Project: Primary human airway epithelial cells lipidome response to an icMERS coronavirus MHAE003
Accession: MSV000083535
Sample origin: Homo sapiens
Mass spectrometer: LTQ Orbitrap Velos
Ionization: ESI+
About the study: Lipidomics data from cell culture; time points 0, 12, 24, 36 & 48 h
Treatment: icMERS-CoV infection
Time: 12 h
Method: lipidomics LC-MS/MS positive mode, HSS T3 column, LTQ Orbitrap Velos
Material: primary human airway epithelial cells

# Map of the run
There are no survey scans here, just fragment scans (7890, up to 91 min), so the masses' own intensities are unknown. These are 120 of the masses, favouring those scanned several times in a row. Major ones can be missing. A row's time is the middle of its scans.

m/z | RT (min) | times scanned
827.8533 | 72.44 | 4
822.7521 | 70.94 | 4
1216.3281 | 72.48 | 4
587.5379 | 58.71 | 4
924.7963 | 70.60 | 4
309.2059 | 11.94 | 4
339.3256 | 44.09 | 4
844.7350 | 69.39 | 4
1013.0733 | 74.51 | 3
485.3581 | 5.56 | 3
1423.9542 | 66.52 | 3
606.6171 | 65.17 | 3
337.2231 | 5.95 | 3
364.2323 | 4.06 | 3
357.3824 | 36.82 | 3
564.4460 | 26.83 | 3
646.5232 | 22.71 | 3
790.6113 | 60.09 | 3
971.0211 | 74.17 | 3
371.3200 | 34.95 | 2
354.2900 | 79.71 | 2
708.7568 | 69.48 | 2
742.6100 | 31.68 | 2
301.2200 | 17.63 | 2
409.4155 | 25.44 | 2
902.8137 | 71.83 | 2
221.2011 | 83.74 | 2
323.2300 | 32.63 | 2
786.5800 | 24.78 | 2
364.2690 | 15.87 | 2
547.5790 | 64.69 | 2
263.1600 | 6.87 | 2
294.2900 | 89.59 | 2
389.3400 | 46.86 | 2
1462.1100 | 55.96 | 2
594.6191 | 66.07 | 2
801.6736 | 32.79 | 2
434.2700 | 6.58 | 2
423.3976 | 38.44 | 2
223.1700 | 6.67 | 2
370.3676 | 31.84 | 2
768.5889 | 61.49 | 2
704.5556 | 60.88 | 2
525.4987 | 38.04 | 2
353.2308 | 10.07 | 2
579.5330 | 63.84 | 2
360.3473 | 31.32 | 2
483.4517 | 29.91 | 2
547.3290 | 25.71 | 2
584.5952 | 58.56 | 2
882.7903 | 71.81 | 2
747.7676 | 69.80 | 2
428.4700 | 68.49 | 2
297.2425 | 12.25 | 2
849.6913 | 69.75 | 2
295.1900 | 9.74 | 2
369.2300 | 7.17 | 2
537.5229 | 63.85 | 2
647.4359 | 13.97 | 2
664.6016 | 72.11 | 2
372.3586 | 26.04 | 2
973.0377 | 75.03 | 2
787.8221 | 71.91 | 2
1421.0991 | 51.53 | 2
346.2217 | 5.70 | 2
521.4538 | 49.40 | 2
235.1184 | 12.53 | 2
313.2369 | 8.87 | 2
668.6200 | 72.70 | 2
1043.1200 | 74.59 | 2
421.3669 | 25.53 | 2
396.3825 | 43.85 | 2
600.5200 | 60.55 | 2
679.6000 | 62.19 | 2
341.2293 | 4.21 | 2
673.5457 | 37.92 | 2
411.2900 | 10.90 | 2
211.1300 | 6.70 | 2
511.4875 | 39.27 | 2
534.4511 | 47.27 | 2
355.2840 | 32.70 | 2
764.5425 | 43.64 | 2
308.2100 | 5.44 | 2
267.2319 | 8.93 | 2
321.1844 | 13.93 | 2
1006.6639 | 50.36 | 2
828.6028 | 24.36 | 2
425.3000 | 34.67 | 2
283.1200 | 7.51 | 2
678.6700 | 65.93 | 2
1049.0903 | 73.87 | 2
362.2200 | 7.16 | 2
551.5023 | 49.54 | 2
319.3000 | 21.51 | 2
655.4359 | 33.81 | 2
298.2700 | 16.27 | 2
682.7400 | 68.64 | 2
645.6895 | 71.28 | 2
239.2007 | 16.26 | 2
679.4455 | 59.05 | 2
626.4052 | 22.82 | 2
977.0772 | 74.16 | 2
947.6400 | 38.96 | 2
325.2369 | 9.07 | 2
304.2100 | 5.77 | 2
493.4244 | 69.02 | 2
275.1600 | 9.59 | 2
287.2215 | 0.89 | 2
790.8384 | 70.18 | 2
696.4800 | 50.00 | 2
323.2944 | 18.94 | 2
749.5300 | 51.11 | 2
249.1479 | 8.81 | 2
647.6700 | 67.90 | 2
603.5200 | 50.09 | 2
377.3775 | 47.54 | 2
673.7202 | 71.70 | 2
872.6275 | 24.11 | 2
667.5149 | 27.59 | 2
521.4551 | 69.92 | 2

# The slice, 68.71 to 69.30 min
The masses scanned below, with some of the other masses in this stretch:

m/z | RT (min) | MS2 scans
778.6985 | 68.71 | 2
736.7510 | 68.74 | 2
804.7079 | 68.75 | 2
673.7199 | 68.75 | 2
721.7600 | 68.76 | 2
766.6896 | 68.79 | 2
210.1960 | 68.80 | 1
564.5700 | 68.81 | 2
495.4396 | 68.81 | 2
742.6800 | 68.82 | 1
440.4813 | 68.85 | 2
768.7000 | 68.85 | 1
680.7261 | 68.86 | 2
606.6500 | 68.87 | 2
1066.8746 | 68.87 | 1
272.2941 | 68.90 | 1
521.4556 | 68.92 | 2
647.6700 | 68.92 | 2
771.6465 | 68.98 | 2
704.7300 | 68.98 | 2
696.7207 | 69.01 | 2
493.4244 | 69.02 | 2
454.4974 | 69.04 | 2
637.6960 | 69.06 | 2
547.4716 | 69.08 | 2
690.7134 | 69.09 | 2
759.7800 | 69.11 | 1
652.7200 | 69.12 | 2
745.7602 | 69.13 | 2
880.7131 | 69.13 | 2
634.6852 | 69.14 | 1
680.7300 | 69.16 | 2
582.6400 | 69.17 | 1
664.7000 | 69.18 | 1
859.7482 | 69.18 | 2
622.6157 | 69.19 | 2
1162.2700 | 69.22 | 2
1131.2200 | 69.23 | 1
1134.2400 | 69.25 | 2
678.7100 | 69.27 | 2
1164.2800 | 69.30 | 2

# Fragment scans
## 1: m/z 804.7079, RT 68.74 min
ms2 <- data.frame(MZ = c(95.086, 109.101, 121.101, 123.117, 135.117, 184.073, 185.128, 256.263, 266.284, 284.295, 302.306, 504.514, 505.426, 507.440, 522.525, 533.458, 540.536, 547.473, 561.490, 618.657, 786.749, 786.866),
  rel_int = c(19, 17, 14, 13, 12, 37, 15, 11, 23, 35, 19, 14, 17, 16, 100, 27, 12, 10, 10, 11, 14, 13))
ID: Formula only (level 4): ion C50H94NO6+; adduct uncertain.
Annotated peaks: 95.086 C7H11+; 109.101 C8H13+; 121.101 C9H13+; 123.117 C9H15+; 135.117 C10H15+; 256.263 C16H34NO+; 266.284 C18H36N+; 284.295 C18H38NO+; 302.306 C18H40NO2+; 504.514 C34H66NO+; 505.426 C32H57O4+; 507.440 C32H59O4+; 522.525 C34H68NO2+; 533.458 C34H61O4+; 540.536 C34H70NO3+; 547.473 C35H63O4+; 561.490 C36H65O4+; 618.657 C42H84NO+

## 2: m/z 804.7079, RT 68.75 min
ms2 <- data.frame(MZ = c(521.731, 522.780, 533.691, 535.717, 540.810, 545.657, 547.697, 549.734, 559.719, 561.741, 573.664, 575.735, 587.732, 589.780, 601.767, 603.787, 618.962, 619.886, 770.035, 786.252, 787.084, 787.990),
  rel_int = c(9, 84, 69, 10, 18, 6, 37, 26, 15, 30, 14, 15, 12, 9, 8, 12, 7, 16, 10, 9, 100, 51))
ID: The ion is C50H94NO6+. A better scan would help confirm this.

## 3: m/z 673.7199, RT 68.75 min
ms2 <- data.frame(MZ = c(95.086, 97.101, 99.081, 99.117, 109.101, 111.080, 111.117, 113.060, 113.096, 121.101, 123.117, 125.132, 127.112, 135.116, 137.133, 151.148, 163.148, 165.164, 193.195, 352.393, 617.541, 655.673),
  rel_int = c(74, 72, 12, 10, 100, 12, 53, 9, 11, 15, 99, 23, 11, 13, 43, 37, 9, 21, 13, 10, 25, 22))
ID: Candidate ion formulas, none certain: C47H93O+ 0.60. If right, neutral C47H92O, [M+H]+. If C47H93O+: fragment formulas: 193.195 C14H25+, 165.164 C12H21+, 163.148 C12H19+, 151.148 C11H19+, 137.133 C10H17+, 135.116 C10H15+, 127.112 C8H15O+, 125.132 C9H17+, 123.117 C9H15+, 121.101 C9H13+, 113.096 C7H13O+, 111.117 C8H15+, 111.080 C7H11O+, 109.101 C8H13+, 99.117 C7H15+, 99.081 C6H11O+, 97.101 C7H13+, 95.086 C7H11+. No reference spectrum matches.

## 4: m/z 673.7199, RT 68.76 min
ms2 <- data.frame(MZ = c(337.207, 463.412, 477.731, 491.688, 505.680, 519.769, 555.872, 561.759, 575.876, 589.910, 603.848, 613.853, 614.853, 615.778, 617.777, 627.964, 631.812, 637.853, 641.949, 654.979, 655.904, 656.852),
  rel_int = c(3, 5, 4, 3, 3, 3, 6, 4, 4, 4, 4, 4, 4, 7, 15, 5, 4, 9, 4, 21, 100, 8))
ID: Likely inorganic or metal-containing ion. Confidence 0.65.

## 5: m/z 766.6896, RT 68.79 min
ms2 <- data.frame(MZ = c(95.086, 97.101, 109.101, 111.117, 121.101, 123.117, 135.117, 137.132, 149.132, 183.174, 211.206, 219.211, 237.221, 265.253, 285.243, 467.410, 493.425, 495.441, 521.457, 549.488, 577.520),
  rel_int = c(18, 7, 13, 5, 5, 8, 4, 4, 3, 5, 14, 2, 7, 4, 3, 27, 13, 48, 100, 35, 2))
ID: triacylglycerol; TG 44:1; C47H88O6; [M+NH4]+.
Annotated peaks: 95.086 C7H11+; 97.101 C7H13+; 109.101 C8H13+; 111.117 C8H15+; 121.101 C9H13+; 123.117 C9H15+; 183.174 C12H23O+; 211.206 C14H27O+; 237.221 C16H29O+; 265.253 C18H33O+; 467.410 C29H55O4+; 493.425 C31H57O4+; 495.441 C31H59O4+; 521.457 C33H61O4+; 549.488 C35H65O4+

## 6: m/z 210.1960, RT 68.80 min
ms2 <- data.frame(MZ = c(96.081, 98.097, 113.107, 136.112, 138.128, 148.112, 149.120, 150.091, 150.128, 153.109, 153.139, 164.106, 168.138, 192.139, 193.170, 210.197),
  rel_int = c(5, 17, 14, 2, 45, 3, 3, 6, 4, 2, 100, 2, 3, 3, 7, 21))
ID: Likely formula C12H23N3 ([M+H]+, ion C12H24N3+). Confidence 0.85.
Annotated peaks: 96.081 C6H10N+; 98.097 C6H12N+; 113.107 C6H13N2+ loss of C6H11N; 138.128 C9H16N+ loss of C3H8N2; 153.139 C9H17N2+ loss of C3H7N; 193.170 C12H21N2+ loss of NH3; 210.197 C12H24N3+ precursor

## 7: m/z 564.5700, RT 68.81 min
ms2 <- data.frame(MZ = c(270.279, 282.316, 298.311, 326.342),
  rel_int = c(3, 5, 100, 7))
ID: The ion is C37H74NO2+. Confidence 0.98.
Annotated peaks: 282.316 C19H40N+; 298.311 C19H40NO+; 326.342 C21H44NO+

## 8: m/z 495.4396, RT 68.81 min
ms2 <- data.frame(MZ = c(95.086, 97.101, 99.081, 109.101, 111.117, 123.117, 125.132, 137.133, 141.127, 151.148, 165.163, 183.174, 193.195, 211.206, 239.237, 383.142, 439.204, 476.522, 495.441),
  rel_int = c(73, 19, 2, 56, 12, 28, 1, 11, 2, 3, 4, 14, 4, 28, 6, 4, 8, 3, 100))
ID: The ion is C31H59O4+. Confidence 0.98. Likely class: Glycerolipids. Possibly formed in the source.
Annotated peaks: 95.086 C7H11+; 97.101 C7H13+; 109.101 C8H13+; 111.117 C8H15+; 123.117 C9H15+; 137.133 C10H17+; 151.148 C11H19+; 165.163 C12H21+; 183.174 C12H23O+; 193.195 C14H25+; 211.206 C14H27O+; 239.237 C16H31O+; 495.441 C31H59O4+ precursor

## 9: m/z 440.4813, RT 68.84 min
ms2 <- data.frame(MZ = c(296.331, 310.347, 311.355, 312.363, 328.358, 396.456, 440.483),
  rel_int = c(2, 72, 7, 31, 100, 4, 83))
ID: The ion is C29H62NO+. Confidence 1.00.
Annotated peaks: 310.347 C21H44N+; 312.363 C21H46N+; 328.358 C21H46NO+; 396.456 C27H58N+ loss of C2H4O; 440.483 C29H62NO+ precursor

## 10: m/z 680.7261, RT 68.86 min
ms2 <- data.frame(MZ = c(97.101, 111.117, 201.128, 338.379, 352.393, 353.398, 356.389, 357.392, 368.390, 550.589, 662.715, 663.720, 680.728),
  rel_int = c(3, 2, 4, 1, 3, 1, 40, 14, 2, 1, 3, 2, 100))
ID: Likely inorganic or metal-containing ion. A better scan would help confirm this. Confidence 0.77.

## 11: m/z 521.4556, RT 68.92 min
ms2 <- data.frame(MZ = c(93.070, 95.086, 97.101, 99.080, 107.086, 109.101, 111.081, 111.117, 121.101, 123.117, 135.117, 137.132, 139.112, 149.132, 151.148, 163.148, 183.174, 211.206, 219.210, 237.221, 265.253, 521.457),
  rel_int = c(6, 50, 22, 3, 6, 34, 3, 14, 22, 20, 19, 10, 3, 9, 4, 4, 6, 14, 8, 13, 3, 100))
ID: The ion is C33H61O4+. Confidence 1.00. Likely class: Glycerolipids.
Annotated peaks: 93.070 C7H9+; 95.086 C7H11+; 97.101 C7H13+; 99.080 C6H11O+; 107.086 C8H11+; 109.101 C8H13+; 111.081 C7H11O+; 111.117 C8H15+; 121.101 C9H13+; 123.117 C9H15+; 135.117 C10H15+; 137.132 C10H17+; 139.112 C9H15O+; 149.132 C11H17+; 151.148 C11H19+; 163.148 C12H19+; 183.174 C12H23O+; 211.206 C14H27O+; 219.210 C16H27+; 237.221 C16H29O+; 265.253 C18H33O+; 521.457 C33H61O4+ precursor

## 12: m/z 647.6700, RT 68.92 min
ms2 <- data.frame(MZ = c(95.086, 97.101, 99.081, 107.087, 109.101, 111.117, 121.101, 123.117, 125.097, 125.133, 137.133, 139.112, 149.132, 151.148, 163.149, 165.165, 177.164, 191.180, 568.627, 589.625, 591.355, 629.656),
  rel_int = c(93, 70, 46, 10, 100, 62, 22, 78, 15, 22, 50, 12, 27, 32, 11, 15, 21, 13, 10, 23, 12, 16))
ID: Likely formula C44H86O2 ([M+H]+, ion C44H87O2+). Confidence 0.79.
Annotated peaks: 95.086 C7H11+; 97.101 C7H13+; 99.081 C6H11O+; 107.087 C8H11+; 109.101 C8H13+; 111.117 C8H15+; 121.101 C9H13+; 123.117 C9H15+; 125.097 C8H13O+; 125.133 C9H17+; 137.133 C10H17+; 139.112 C9H15O+; 149.132 C11H17+; 151.148 C11H19+; 165.165 C12H21+; 177.164 C13H21+; 191.180 C14H23+

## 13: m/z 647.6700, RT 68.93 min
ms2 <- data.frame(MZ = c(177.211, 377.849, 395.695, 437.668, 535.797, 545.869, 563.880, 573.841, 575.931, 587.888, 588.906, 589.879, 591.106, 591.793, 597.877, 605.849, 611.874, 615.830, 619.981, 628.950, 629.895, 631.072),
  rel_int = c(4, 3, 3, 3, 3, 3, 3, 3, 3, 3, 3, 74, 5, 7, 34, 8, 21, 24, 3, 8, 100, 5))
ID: Likely inorganic or metal-containing ion. Confidence 0.65.

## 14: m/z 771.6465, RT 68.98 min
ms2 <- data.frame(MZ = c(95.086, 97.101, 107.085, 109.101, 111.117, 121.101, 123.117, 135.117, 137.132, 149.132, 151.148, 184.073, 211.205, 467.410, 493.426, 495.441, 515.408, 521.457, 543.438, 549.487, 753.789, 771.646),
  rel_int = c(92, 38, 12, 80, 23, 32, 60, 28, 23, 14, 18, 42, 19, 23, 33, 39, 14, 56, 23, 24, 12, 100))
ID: By mass alone: 151.148 C11H19+, 149.132 C11H17+, 137.132 C10H17+, 135.117 C10H15+, 123.117 C9H15+, 121.101 C9H13+, 111.117 C8H15+, 109.101 C8H13+, 107.085 C8H11+, 97.101 C7H13+, 95.086 C7H11+. No confident formula. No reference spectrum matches.

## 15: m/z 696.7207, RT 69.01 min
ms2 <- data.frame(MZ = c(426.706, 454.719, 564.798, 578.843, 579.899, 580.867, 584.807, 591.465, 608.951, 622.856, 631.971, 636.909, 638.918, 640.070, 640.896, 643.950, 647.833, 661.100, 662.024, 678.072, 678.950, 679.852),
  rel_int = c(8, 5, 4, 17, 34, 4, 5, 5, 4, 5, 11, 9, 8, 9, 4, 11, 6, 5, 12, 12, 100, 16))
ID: Likely inorganic or metal-containing ion. Confidence 0.65.

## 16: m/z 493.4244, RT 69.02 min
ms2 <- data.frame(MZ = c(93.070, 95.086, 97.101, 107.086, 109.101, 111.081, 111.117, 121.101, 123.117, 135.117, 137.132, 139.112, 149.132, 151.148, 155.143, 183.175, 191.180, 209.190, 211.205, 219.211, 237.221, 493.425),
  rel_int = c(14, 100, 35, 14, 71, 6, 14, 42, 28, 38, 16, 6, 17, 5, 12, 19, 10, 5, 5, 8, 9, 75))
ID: The ion is C31H57O4+. Confidence 0.98. Likely class: Glycerolipids.
Annotated peaks: 93.070 C7H9+; 95.086 C7H11+; 97.101 C7H13+; 107.086 C8H11+; 109.101 C8H13+; 111.081 C7H11O+; 111.117 C8H15+; 121.101 C9H13+; 123.117 C9H15+; 135.117 C10H15+; 137.132 C10H17+; 139.112 C9H15O+; 149.132 C11H17+; 151.148 C11H19+; 155.143 C10H19O+; 183.175 C12H23O+; 191.180 C14H23+; 209.190 C14H25O+; 211.205 C14H27O+; 219.211 C16H27+; 237.221 C16H29O+; 493.425 C31H57O4+ precursor

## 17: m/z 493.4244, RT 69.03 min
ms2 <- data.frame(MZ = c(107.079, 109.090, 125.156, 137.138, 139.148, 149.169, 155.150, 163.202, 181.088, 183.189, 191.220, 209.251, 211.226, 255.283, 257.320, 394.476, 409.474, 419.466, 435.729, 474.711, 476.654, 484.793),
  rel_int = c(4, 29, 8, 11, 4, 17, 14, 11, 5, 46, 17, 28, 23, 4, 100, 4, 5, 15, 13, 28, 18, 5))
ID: The ion is C31H57O4+. A better scan would help confirm this.

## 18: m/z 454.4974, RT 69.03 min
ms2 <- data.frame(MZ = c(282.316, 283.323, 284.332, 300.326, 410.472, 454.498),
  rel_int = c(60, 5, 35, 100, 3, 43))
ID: Likely formula C30H64NO ([M]+, ion C30H64NO+). Confidence 0.78.
Annotated peaks: 282.316 C19H40N+; 284.332 C19H42N+; 300.326 C19H42NO+; 454.498 C30H64NO+ precursor

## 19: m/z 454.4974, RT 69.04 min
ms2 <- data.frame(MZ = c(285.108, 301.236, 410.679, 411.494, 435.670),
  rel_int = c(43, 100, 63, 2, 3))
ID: Best ion formula, uncertain: C30H64NO+.

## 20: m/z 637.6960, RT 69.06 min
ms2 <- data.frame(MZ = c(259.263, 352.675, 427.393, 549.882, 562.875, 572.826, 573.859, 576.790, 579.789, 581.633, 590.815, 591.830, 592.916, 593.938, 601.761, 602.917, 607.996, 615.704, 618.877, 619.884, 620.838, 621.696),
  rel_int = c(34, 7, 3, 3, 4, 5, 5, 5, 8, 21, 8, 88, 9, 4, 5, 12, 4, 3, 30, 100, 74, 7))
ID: Likely inorganic or metal-containing ion. Confidence 0.65.

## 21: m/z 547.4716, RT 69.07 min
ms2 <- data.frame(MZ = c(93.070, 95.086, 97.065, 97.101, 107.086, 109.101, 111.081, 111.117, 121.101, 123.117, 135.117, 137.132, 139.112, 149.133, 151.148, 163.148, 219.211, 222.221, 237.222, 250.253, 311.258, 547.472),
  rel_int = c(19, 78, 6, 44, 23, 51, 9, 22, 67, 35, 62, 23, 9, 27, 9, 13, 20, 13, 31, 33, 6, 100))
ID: Likely formula C35H64O5 ([M+H-H2O]+, ion C35H63O4+). Confidence 0.92. Likely class: Glycerolipids.
Annotated peaks: 93.070 C7H9+; 95.086 C7H11+; 97.065 C6H9O+; 97.101 C7H13+; 107.086 C8H11+; 109.101 C8H13+; 111.081 C7H11O+; 111.117 C8H15+; 121.101 C9H13+; 123.117 C9H15+; 135.117 C10H15+; 137.132 C10H17+; 139.112 C9H15O+; 149.133 C11H17+; 151.148 C11H19+; 163.148 C12H19+; 219.211 C16H27+; 237.222 C16H29O+; 311.258 C19H35O3+; 547.472 C35H63O4+ precursor

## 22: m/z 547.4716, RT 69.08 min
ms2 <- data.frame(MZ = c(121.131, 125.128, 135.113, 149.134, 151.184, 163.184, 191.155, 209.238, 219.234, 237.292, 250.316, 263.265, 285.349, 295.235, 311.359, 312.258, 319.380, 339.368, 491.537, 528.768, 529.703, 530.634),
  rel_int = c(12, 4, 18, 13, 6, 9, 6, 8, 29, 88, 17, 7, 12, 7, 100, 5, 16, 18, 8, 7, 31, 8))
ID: Best ion formula, uncertain: C35H63O4+.

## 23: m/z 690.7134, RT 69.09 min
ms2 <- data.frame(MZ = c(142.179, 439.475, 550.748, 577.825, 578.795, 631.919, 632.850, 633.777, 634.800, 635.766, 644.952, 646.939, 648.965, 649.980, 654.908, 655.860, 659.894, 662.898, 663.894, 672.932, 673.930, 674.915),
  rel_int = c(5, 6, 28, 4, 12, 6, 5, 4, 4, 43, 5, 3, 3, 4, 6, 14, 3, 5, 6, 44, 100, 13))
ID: Likely inorganic or metal-containing ion. Confidence 0.65.

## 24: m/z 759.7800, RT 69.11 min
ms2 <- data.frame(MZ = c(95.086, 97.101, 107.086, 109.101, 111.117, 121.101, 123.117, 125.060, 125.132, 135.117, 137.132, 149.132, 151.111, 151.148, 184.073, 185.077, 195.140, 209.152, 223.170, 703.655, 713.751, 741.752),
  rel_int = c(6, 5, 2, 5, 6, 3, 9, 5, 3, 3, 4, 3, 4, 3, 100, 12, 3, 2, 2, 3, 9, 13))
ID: By mass alone: 125.060 C7H9O2+, 123.117 C9H15+, 111.117 C8H15+, 95.086 C7H11+. No confident formula. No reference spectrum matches.

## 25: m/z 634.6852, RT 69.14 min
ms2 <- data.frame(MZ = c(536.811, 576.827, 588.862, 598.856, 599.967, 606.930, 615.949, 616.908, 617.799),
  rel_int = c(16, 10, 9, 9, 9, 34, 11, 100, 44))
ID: Likely inorganic or metal-containing ion. Confidence 0.65.

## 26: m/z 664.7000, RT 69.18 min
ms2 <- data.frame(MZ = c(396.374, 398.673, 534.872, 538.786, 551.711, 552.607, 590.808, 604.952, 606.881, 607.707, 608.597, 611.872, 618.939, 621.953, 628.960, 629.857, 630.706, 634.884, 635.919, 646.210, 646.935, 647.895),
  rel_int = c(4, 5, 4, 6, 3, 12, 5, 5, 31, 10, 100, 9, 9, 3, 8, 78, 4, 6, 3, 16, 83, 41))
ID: Likely inorganic or metal-containing ion. Confidence 0.65.

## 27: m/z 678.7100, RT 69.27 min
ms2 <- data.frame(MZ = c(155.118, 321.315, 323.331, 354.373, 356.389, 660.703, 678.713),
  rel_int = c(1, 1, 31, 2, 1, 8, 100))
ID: Best ion formula, uncertain: C45H92NO2+. Confidence 0.79.
Annotated peaks: 323.331 C22H43O+; 354.373 C23H48NO+; 660.703 C45H90NO+ loss of H2O; 678.713 C45H92NO2+ precursor

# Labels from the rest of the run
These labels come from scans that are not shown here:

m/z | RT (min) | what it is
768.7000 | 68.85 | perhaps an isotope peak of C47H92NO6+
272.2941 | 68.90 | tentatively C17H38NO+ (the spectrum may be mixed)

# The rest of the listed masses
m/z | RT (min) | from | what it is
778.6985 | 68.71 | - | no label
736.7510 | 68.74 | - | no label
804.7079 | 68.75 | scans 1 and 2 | C50H94NO6+
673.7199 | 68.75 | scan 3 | no label
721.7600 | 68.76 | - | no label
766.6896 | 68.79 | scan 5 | TG 44:1, C47H88O6 [M+NH4]+
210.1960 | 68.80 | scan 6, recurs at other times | probably C12H23N3 [M+H]+ (perhaps background, or a peak's tail)
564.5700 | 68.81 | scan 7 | C37H74NO2+
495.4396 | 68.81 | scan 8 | C31H59O4+
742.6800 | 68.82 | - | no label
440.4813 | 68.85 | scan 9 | C29H62NO+
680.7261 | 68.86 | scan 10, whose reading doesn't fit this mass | no label
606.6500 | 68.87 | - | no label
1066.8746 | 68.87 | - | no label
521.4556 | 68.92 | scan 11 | C33H61O4+
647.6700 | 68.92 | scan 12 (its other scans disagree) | probably C44H86O2 [M+H]+
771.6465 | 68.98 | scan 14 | no label
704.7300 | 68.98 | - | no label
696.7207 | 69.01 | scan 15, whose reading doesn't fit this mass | no label
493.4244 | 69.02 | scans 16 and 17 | C31H57O4+
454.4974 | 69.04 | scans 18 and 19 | probably C30H64NO [M]+
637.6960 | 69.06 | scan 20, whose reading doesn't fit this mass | no label
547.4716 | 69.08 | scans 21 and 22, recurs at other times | probably C35H64O5 [M+H-H2O]+ (perhaps background, or a peak's tail)
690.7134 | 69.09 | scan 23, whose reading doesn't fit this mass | no label
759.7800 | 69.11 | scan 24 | no label
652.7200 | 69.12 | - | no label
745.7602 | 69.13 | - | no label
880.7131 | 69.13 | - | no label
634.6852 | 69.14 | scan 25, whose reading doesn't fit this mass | no label
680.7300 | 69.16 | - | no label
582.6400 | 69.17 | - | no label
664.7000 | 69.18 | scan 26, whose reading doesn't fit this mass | no label
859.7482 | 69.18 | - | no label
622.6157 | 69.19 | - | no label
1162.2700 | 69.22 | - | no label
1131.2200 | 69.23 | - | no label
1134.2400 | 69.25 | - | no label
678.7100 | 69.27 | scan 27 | tentatively C45H92NO2+
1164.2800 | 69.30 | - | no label